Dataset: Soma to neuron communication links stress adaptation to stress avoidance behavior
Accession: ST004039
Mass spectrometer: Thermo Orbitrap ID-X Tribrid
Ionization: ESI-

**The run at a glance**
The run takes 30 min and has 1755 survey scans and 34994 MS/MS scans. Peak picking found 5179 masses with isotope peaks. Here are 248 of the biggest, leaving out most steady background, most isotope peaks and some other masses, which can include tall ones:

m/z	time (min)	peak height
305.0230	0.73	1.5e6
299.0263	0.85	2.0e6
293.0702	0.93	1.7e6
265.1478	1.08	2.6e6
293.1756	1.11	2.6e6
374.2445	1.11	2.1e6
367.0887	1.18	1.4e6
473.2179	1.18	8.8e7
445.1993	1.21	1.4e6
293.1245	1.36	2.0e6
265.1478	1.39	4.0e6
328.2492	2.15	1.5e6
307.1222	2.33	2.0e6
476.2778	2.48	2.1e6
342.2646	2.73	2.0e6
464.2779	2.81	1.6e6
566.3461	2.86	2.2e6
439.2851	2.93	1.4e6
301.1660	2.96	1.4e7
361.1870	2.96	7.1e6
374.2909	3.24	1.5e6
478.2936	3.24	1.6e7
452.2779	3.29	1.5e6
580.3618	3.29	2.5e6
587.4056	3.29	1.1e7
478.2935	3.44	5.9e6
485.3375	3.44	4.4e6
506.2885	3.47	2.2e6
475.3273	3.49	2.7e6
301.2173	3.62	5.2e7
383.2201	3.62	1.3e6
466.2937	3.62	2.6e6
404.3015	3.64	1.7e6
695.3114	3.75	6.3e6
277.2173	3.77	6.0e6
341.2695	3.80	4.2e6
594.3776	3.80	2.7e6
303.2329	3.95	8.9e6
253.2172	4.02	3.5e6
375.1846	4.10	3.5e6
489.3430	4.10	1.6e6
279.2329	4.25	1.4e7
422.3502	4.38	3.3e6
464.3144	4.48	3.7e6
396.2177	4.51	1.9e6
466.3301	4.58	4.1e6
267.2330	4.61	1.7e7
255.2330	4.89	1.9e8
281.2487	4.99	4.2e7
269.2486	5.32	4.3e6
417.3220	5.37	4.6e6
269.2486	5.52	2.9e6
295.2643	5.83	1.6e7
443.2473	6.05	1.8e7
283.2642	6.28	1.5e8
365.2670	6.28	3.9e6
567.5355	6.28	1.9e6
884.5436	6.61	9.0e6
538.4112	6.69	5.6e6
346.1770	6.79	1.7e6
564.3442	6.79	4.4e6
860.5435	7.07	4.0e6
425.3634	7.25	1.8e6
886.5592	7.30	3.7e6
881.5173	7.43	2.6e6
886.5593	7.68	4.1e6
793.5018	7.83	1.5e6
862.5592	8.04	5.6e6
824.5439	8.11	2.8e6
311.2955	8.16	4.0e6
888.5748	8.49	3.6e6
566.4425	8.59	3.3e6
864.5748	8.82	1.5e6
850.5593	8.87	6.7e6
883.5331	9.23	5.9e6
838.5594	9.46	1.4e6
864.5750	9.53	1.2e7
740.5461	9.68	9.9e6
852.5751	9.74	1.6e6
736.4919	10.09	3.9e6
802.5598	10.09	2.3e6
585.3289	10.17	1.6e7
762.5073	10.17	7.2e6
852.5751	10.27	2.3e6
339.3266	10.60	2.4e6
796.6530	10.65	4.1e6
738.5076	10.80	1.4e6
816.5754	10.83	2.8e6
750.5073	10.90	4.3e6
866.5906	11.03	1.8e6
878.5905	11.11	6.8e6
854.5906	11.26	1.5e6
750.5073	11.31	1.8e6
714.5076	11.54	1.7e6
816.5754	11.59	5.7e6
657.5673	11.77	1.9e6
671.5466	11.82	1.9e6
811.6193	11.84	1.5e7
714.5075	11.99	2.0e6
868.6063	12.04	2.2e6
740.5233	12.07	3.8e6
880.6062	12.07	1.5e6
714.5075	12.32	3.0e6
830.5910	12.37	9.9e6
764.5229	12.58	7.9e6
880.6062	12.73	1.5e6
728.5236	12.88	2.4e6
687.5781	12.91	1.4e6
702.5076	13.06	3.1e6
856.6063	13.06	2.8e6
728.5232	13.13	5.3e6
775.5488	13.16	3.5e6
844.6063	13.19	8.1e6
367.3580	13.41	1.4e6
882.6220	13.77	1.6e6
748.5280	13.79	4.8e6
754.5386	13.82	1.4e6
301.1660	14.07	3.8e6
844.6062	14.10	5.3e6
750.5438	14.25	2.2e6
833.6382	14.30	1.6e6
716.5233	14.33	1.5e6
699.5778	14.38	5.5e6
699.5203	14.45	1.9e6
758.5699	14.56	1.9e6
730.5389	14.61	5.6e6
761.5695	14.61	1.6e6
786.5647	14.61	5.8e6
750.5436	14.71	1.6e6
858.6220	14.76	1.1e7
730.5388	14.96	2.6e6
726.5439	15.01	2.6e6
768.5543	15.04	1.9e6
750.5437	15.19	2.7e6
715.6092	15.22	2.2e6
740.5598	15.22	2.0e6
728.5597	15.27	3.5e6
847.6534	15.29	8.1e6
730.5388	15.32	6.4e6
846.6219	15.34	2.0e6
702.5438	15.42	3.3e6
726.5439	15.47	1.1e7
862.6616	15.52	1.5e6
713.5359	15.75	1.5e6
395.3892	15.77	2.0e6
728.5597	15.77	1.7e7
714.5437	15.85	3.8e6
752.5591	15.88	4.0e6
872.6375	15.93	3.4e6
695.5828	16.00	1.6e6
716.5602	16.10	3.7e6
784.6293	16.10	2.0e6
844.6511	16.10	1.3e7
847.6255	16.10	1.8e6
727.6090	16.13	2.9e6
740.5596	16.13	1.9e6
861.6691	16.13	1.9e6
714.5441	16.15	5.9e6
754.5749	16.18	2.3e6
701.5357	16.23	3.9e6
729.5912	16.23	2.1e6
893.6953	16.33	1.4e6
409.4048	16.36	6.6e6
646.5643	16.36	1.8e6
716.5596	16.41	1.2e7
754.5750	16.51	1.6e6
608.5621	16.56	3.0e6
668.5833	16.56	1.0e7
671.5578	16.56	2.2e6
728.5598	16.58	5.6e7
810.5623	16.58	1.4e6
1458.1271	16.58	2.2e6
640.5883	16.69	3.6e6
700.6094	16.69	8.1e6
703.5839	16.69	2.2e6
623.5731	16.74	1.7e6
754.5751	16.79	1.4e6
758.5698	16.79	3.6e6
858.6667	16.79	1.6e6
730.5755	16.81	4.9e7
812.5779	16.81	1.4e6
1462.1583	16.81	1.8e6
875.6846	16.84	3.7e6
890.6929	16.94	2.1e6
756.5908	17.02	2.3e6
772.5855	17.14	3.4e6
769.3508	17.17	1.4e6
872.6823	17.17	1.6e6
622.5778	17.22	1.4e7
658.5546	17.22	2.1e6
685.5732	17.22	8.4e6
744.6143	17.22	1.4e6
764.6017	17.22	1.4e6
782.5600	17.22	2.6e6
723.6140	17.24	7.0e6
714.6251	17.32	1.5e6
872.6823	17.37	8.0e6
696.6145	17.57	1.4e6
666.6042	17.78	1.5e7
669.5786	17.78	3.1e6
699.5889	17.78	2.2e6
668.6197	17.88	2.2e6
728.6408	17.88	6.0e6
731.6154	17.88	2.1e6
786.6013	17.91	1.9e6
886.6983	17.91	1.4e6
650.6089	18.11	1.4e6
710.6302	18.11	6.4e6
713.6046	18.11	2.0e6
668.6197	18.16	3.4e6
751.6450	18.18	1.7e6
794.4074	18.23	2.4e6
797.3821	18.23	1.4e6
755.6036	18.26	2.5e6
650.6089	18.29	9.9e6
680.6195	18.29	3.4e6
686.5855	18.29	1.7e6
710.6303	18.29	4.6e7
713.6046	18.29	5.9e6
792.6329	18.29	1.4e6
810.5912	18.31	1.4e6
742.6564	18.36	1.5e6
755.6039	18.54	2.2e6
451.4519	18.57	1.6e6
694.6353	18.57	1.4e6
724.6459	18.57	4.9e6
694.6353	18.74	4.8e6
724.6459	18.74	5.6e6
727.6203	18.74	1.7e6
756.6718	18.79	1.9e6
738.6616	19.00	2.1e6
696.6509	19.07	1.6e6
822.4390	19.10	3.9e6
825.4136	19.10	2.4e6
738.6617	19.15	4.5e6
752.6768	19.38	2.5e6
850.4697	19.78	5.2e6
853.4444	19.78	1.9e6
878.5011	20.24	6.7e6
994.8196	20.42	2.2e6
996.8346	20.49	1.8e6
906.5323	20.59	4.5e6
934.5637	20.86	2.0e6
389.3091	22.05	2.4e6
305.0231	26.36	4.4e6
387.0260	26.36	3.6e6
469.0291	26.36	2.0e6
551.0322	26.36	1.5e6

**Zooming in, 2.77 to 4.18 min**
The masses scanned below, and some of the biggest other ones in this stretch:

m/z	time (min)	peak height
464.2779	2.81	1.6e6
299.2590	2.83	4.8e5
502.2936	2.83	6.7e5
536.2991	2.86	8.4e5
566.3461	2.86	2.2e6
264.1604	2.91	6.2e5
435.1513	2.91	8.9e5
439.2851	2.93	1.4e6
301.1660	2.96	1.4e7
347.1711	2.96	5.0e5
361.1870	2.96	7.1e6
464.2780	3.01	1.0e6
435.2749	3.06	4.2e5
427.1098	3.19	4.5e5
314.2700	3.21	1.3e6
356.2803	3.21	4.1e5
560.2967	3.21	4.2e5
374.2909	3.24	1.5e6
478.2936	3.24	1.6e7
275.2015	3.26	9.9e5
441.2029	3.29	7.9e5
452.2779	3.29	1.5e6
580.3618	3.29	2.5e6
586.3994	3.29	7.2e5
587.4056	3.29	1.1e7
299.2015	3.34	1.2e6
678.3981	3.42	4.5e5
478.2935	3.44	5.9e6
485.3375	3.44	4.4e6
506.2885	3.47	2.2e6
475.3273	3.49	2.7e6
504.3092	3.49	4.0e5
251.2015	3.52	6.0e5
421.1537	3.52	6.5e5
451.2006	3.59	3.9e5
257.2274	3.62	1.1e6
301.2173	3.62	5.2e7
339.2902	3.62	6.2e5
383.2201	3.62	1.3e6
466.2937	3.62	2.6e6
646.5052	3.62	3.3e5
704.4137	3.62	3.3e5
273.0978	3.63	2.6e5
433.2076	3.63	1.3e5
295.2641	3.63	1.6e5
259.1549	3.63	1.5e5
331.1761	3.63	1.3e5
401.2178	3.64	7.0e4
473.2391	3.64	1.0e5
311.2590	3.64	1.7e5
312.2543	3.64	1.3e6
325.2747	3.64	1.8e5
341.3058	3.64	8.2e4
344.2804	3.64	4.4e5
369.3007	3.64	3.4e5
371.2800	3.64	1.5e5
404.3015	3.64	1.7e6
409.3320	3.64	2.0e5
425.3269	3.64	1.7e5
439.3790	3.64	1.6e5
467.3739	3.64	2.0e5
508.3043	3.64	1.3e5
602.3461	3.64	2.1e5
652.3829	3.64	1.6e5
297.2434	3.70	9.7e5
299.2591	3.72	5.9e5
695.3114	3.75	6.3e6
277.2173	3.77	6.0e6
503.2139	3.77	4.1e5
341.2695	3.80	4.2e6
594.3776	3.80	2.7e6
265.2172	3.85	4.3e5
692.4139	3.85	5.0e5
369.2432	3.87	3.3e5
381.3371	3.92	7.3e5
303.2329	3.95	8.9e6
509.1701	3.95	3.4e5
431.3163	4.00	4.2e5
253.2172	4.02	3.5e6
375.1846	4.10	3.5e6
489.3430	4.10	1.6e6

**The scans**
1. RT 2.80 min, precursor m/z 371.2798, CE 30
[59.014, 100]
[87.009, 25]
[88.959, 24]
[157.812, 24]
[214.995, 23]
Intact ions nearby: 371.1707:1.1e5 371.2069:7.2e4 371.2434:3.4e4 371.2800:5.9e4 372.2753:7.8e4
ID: The ion is C21H39O5-.
Peak assignments: 59.014 C2H3O2-; 87.009 C3H3O3-

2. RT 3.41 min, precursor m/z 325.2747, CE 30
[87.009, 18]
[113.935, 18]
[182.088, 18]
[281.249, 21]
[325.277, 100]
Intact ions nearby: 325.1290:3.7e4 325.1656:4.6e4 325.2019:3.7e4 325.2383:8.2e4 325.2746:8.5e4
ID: Tentative composition C20H37O3-. The spectrum may be mixed.
Peak assignments: 87.009 C3H3O3-; 281.249 C18H33O2- (C2H4O lost); 325.277 C20H37O3- precursor

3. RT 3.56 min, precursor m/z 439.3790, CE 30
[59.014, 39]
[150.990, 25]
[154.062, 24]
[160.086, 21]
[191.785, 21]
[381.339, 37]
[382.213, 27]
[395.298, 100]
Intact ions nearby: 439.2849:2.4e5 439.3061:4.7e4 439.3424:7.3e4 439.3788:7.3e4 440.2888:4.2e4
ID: Tentative composition C27H51O4-. A better scan would help confirm this. The spectrum may be mixed.

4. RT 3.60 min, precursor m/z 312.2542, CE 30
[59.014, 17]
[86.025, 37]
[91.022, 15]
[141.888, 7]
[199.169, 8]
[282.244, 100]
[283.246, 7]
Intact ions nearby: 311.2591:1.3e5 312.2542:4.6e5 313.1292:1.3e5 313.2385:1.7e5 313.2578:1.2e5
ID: The ion is C18H34NO3-.
Peak assignments: 59.014 C2H3O2-; 86.025 C3H4NO2-; 199.169 C12H23O2- (C6H11NO lost); 282.244 C17H32NO2- (CH2O lost)

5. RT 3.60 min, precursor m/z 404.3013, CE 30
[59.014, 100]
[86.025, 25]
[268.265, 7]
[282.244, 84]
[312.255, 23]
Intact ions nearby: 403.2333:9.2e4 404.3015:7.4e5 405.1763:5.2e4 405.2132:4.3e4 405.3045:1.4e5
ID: The ion is C21H42NO6-. Another ion of the same compound would help confirm this.
Peak assignments: 59.014 C2H3O2-; 86.025 C3H4NO2-; 268.265 C17H34NO- (C4H8O5 lost); 282.244 C17H32NO2- (C4H10O4 lost); 312.255 C18H34NO3- (C3H8O3 lost)

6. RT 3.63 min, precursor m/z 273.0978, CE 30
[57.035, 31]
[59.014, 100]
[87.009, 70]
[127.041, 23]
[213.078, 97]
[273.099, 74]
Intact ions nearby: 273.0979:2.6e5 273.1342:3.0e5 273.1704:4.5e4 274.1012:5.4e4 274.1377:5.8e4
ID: The ion is C12H17O7-.
Peak assignments: 57.035 C3H5O-; 59.014 C2H3O2-; 87.009 C3H3O3- (C9H14O4 lost); 127.041 C6H7O3- (C6H10O4 lost); 213.078 C10H13O5- (C2H4O2 lost); 273.099 C12H17O7- precursor

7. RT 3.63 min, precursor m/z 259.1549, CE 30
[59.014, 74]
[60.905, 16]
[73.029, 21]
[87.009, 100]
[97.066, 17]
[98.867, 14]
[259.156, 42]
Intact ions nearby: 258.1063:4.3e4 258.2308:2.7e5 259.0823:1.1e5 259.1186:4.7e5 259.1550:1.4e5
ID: The ion is C13H23O5-.
Peak assignments: 59.014 C2H3O2-; 73.029 C3H5O2- (C10H18O3 lost); 87.009 C3H3O3- (C10H20O2 lost); 97.066 C6H9O- (C7H14O4 lost); 259.156 C13H23O5- precursor

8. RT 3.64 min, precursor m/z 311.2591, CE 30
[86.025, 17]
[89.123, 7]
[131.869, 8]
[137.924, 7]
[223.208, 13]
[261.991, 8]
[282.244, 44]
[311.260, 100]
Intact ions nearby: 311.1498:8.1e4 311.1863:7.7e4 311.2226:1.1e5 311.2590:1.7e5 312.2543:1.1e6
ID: Tentative composition C19H35O3-. A better scan would help confirm this. The spectrum may be mixed.

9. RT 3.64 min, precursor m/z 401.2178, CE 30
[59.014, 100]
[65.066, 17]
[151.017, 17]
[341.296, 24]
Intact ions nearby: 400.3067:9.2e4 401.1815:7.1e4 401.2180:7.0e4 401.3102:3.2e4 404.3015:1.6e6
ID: The ion is C20H33O8-.
Peak assignments: 59.014 C2H3O2-

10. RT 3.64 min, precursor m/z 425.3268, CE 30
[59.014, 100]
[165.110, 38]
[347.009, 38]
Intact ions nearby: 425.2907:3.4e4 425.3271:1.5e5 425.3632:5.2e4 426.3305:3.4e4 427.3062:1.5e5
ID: Tentative composition C25H45O5-.
Peak assignments: 59.014 C2H3O2-

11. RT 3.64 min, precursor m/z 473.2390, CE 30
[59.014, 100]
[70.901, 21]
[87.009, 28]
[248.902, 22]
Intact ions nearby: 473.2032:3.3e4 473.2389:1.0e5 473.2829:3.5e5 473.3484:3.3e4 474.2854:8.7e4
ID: Tentative composition C23H37O10-. Another ion of the same compound would help confirm this. The spectrum may be mixed.
Peak assignments: 59.014 C2H3O2-; 87.009 C3H3O3-

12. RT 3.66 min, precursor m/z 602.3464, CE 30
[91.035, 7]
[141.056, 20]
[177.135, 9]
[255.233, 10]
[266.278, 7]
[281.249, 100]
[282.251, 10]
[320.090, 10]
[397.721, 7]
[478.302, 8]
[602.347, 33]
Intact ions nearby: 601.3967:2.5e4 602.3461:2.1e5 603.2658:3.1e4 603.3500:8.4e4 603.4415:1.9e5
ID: Ranked ion formulas (unconfirmed): C30H53NO9P- 0.88. If right, neutral C30H54NO9P, [M-H]-. If C30H53NO9P-: assigned ions: 320.090 C12H19NO7P-, 281.249 C18H33O2-, 255.233 C16H31O2-, 141.056 C7H9O3-. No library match.

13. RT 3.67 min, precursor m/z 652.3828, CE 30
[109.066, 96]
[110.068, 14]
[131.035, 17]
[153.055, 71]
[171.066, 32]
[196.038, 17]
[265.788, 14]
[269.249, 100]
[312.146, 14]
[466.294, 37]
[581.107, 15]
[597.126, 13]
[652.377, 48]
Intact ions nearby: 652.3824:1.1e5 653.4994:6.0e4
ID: Tentative composition C31H59NO11P-. Another ion of the same compound would help confirm this.
Peak assignments: 109.066 C7H9O-; 131.035 C5H7O4-; 153.055 C8H9O3-; 171.066 C8H11O4-; 196.038 C5H11NO5P-; 269.249 C17H33O2-; 312.146 C15H22NO6-; 466.294 C22H45NO7P- (C9H14O4 lost); 652.377 C31H59NO11P- precursor

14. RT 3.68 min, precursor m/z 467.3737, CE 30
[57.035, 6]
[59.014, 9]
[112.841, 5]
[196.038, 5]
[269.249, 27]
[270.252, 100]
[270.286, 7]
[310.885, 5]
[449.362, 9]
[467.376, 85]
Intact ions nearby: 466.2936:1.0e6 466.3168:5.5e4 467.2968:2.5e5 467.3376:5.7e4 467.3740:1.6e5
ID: No formula scored well. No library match. The spectrum may be mixed.

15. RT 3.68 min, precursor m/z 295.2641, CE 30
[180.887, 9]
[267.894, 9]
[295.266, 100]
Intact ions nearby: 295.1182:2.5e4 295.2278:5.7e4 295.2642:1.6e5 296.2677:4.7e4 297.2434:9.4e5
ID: Tentative composition C19H35O2-. A better scan would help confirm this.

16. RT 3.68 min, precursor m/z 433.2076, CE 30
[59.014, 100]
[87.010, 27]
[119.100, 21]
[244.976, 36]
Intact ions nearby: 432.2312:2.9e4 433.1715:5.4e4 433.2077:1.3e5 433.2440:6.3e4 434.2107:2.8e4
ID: The ion is C20H33O10-. A better scan would help confirm this. The spectrum may be mixed.
Peak assignments: 59.014 C2H3O2-; 87.010 C3H3O3-

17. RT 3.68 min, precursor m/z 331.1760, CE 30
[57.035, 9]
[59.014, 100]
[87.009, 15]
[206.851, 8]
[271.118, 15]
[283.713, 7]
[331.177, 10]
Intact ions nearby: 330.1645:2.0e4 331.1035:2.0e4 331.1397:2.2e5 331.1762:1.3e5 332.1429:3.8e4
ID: The ion is C16H27O7-.
Peak assignments: 57.035 C3H5O-; 59.014 C2H3O2-; 87.009 C3H3O3-; 271.118 C13H19O6- (C3H8O lost); 331.177 C16H27O7- precursor

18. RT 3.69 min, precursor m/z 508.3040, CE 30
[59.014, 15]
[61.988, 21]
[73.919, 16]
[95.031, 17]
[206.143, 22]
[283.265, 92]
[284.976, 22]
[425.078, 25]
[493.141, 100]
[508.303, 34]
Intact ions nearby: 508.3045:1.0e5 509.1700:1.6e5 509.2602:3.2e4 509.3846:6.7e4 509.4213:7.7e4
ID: Tentative composition C24H47NO8P-. Another ion of the same compound would help confirm this.

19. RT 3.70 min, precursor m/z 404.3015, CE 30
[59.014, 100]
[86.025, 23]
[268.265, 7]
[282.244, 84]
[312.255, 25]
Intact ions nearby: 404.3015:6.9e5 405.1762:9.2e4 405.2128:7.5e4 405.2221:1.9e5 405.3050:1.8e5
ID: The ion is C21H42NO6-. Another ion of the same compound would help confirm this.
Peak assignments: 59.014 C2H3O2-; 86.025 C3H4NO2-; 268.265 C17H34NO- (C4H8O5 lost); 282.244 C17H32NO2- (C4H10O4 lost); 312.255 C18H34NO3- (C3H8O3 lost)

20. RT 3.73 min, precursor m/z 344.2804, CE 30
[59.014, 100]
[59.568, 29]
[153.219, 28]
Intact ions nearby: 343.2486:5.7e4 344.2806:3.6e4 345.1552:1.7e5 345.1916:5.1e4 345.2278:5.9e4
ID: The ion is C19H38NO4-. A better scan would help confirm this. The spectrum may be mixed.
Peak assignments: 59.014 C2H3O2-

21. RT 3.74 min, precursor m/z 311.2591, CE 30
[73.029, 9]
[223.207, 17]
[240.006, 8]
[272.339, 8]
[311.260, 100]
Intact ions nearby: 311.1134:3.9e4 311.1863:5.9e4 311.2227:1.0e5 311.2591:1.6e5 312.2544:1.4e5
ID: The ion is C19H35O3-.
Peak assignments: 73.029 C3H5O2-; 223.207 C15H27O- (C4H8O2 lost); 311.260 C19H35O3- precursor

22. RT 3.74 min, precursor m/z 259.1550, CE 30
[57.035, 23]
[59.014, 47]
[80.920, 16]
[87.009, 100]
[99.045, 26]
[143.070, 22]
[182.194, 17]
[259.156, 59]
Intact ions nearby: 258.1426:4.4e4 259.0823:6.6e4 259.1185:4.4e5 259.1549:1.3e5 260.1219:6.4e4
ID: The ion is C13H23O5-.
Peak assignments: 57.035 C3H5O-; 59.014 C2H3O2-; 87.009 C3H3O3- (C10H20O2 lost); 99.045 C5H7O2- (C8H16O3 lost); 259.156 C13H23O5- precursor

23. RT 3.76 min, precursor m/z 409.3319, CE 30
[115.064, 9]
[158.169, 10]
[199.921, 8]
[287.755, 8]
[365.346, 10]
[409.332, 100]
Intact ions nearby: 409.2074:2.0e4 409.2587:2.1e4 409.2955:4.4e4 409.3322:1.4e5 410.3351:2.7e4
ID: The ion is C25H45O4-. A better scan would help confirm this.

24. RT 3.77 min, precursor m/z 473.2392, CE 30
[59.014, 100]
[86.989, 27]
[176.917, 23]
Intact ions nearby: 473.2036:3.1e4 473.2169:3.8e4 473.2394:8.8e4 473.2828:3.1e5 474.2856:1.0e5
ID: Tentative composition C23H37O10-. Another ion of the same compound would help confirm this. The spectrum may be mixed.
Peak assignments: 59.014 C2H3O2-

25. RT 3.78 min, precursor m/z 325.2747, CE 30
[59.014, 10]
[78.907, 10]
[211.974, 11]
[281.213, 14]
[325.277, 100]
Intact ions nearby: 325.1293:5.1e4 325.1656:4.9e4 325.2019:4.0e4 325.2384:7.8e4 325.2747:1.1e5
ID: The ion is C20H37O3-.
Peak assignments: 59.014 C2H3O2-; 281.213 C17H29O3- (C3H8 lost); 325.277 C20H37O3- precursor

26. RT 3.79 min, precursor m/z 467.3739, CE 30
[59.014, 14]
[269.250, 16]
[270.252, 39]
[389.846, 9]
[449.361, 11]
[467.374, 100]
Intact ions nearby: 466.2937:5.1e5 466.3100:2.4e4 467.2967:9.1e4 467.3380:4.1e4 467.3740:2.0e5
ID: Tentative composition C28H51O5-. A better scan would help confirm this.

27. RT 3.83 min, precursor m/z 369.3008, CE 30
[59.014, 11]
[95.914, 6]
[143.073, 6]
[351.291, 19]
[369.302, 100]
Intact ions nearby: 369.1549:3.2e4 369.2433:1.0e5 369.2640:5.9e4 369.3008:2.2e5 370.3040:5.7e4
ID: The ion is C22H41O4-.
Peak assignments: 59.014 C2H3O2-; 351.291 C22H39O3- (H2O lost); 369.302 C22H41O4- precursor

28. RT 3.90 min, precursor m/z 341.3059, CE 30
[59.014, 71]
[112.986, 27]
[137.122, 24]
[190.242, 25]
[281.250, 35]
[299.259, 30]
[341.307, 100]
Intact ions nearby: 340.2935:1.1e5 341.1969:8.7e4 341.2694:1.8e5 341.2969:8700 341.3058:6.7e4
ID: The ion is C21H41O3-. The spectrum may be mixed.

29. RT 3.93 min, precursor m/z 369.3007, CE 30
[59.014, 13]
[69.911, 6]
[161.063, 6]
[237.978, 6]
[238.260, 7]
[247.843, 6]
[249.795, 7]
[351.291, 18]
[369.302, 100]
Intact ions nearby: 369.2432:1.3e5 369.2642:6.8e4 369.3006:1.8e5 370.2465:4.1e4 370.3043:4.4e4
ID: The ion is C22H41O4-. The spectrum may be mixed.

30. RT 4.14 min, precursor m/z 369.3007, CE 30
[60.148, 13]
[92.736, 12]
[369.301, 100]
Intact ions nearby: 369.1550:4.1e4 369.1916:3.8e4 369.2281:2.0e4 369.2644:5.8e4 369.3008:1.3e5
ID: The ion is C22H41O4-. A better scan would help confirm this. The spectrum may be mixed.

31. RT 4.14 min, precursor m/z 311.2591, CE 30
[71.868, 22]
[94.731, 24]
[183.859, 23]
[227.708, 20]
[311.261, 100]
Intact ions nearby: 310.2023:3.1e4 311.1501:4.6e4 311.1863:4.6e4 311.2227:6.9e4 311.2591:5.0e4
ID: The ion is C19H35O3-. A better scan would help confirm this. The spectrum may be mixed.

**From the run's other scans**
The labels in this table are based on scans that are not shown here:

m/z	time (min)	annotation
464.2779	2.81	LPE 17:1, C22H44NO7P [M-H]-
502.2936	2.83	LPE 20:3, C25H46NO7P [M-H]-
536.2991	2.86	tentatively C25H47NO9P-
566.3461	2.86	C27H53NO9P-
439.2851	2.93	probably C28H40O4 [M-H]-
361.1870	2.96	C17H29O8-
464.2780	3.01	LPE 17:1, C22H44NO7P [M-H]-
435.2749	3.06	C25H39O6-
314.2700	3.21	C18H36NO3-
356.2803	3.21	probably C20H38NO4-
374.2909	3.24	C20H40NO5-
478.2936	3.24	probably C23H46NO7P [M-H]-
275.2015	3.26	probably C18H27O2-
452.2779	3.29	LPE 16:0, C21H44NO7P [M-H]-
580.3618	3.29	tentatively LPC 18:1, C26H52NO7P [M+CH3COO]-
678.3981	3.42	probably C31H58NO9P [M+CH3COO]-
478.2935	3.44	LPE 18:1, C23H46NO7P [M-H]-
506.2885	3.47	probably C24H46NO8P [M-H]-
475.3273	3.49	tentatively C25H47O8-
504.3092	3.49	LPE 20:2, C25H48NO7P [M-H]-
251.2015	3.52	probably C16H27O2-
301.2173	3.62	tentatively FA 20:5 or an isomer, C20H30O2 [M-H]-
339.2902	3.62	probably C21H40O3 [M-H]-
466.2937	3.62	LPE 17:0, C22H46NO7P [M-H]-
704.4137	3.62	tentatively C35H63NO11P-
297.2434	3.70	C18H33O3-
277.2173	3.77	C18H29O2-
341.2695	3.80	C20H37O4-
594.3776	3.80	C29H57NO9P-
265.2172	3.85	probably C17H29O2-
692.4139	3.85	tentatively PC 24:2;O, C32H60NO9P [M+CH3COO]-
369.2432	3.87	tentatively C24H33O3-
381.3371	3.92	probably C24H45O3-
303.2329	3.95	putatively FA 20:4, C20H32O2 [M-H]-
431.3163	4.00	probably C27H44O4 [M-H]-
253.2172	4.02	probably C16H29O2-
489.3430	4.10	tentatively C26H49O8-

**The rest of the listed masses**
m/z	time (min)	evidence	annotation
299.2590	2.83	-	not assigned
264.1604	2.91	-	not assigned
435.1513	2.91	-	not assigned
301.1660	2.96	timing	probably [M-H]- of the molecule that gives 361.1870 (C15H26O6)
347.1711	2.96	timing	probably [M+HCOO]- of the molecule that gives 361.1870 (C15H26O6)
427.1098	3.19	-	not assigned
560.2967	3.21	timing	probably [M-H+CH3COONa]- of the molecule that gives 478.2936 (C23H46NO7P)
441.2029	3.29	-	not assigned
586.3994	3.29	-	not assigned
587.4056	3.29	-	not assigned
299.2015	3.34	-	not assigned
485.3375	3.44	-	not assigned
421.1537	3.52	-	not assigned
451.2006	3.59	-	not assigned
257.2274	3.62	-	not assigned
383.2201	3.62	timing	probably [M-H+CH3COONa]- of the molecule that gives 301.2173 (tentatively FA 20:5 or an isomer)
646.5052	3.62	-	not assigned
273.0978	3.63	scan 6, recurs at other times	C12H17O7- (perhaps background, or a peak's tail)
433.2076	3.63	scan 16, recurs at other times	probably C20H33O10- (the spectrum may be mixed) (perhaps background, or a peak's tail)
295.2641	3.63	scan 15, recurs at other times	tentatively C19H35O2- (perhaps background, or a peak's tail)
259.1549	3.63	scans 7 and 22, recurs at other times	C13H23O5- (perhaps background, or a peak's tail)
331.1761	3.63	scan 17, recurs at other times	C16H27O7- (perhaps background, or a peak's tail)
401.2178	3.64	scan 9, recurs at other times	C20H33O8- (perhaps background, or a peak's tail)
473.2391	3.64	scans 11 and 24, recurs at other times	tentatively C23H37O10- (the spectrum may be mixed) (perhaps background, or a peak's tail)
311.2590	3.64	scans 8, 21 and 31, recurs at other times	tentatively C19H35O3- (the spectrum may be mixed) (perhaps background, or a peak's tail)
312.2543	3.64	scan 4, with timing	C18H34NO3-, probably an in-source fragment of the molecule that gives 404.3015 (C21H42NO6-)
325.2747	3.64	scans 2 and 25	tentatively C20H37O3- (the spectrum may be mixed)
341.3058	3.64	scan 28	probably C21H41O3- (the spectrum may be mixed)
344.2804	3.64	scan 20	probably C19H38NO4- (the spectrum may be mixed)
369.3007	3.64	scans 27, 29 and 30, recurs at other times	C22H41O4- (perhaps background, or a peak's tail)
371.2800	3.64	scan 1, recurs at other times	C21H39O5- (perhaps background, or a peak's tail)
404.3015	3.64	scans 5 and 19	probably C21H42NO6-
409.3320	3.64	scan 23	probably C25H45O4-
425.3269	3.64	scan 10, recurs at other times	tentatively C25H45O5- (perhaps background, or a peak's tail)
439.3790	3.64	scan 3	tentatively C27H51O4- (the spectrum may be mixed)
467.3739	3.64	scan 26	tentatively C28H51O5-
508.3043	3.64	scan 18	tentatively C24H47NO8P-
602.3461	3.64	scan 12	not assigned
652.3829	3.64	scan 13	tentatively C31H59NO11P-
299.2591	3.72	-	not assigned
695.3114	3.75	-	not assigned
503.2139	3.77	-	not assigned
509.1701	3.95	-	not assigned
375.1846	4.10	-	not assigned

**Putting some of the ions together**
- At 2.96 min, 3 masses probably come from one molecule, C15H26O6: 361.1870 [M+CH3COO]-, 301.1660 [M-H]- and 347.1711 [M+HCOO]-.
- At 3.24 min, 2 masses probably come from one molecule, C23H46NO7P: 478.2936 [M-H]- and 560.2967 [M-H+CH3COONa]-.
- At 3.62 min, 2 masses probably come from one molecule, tentatively FA 20:5 or an isomer (C20H30O2): 301.2173 [M-H]- and 383.2201 [M-H+CH3COONa]-.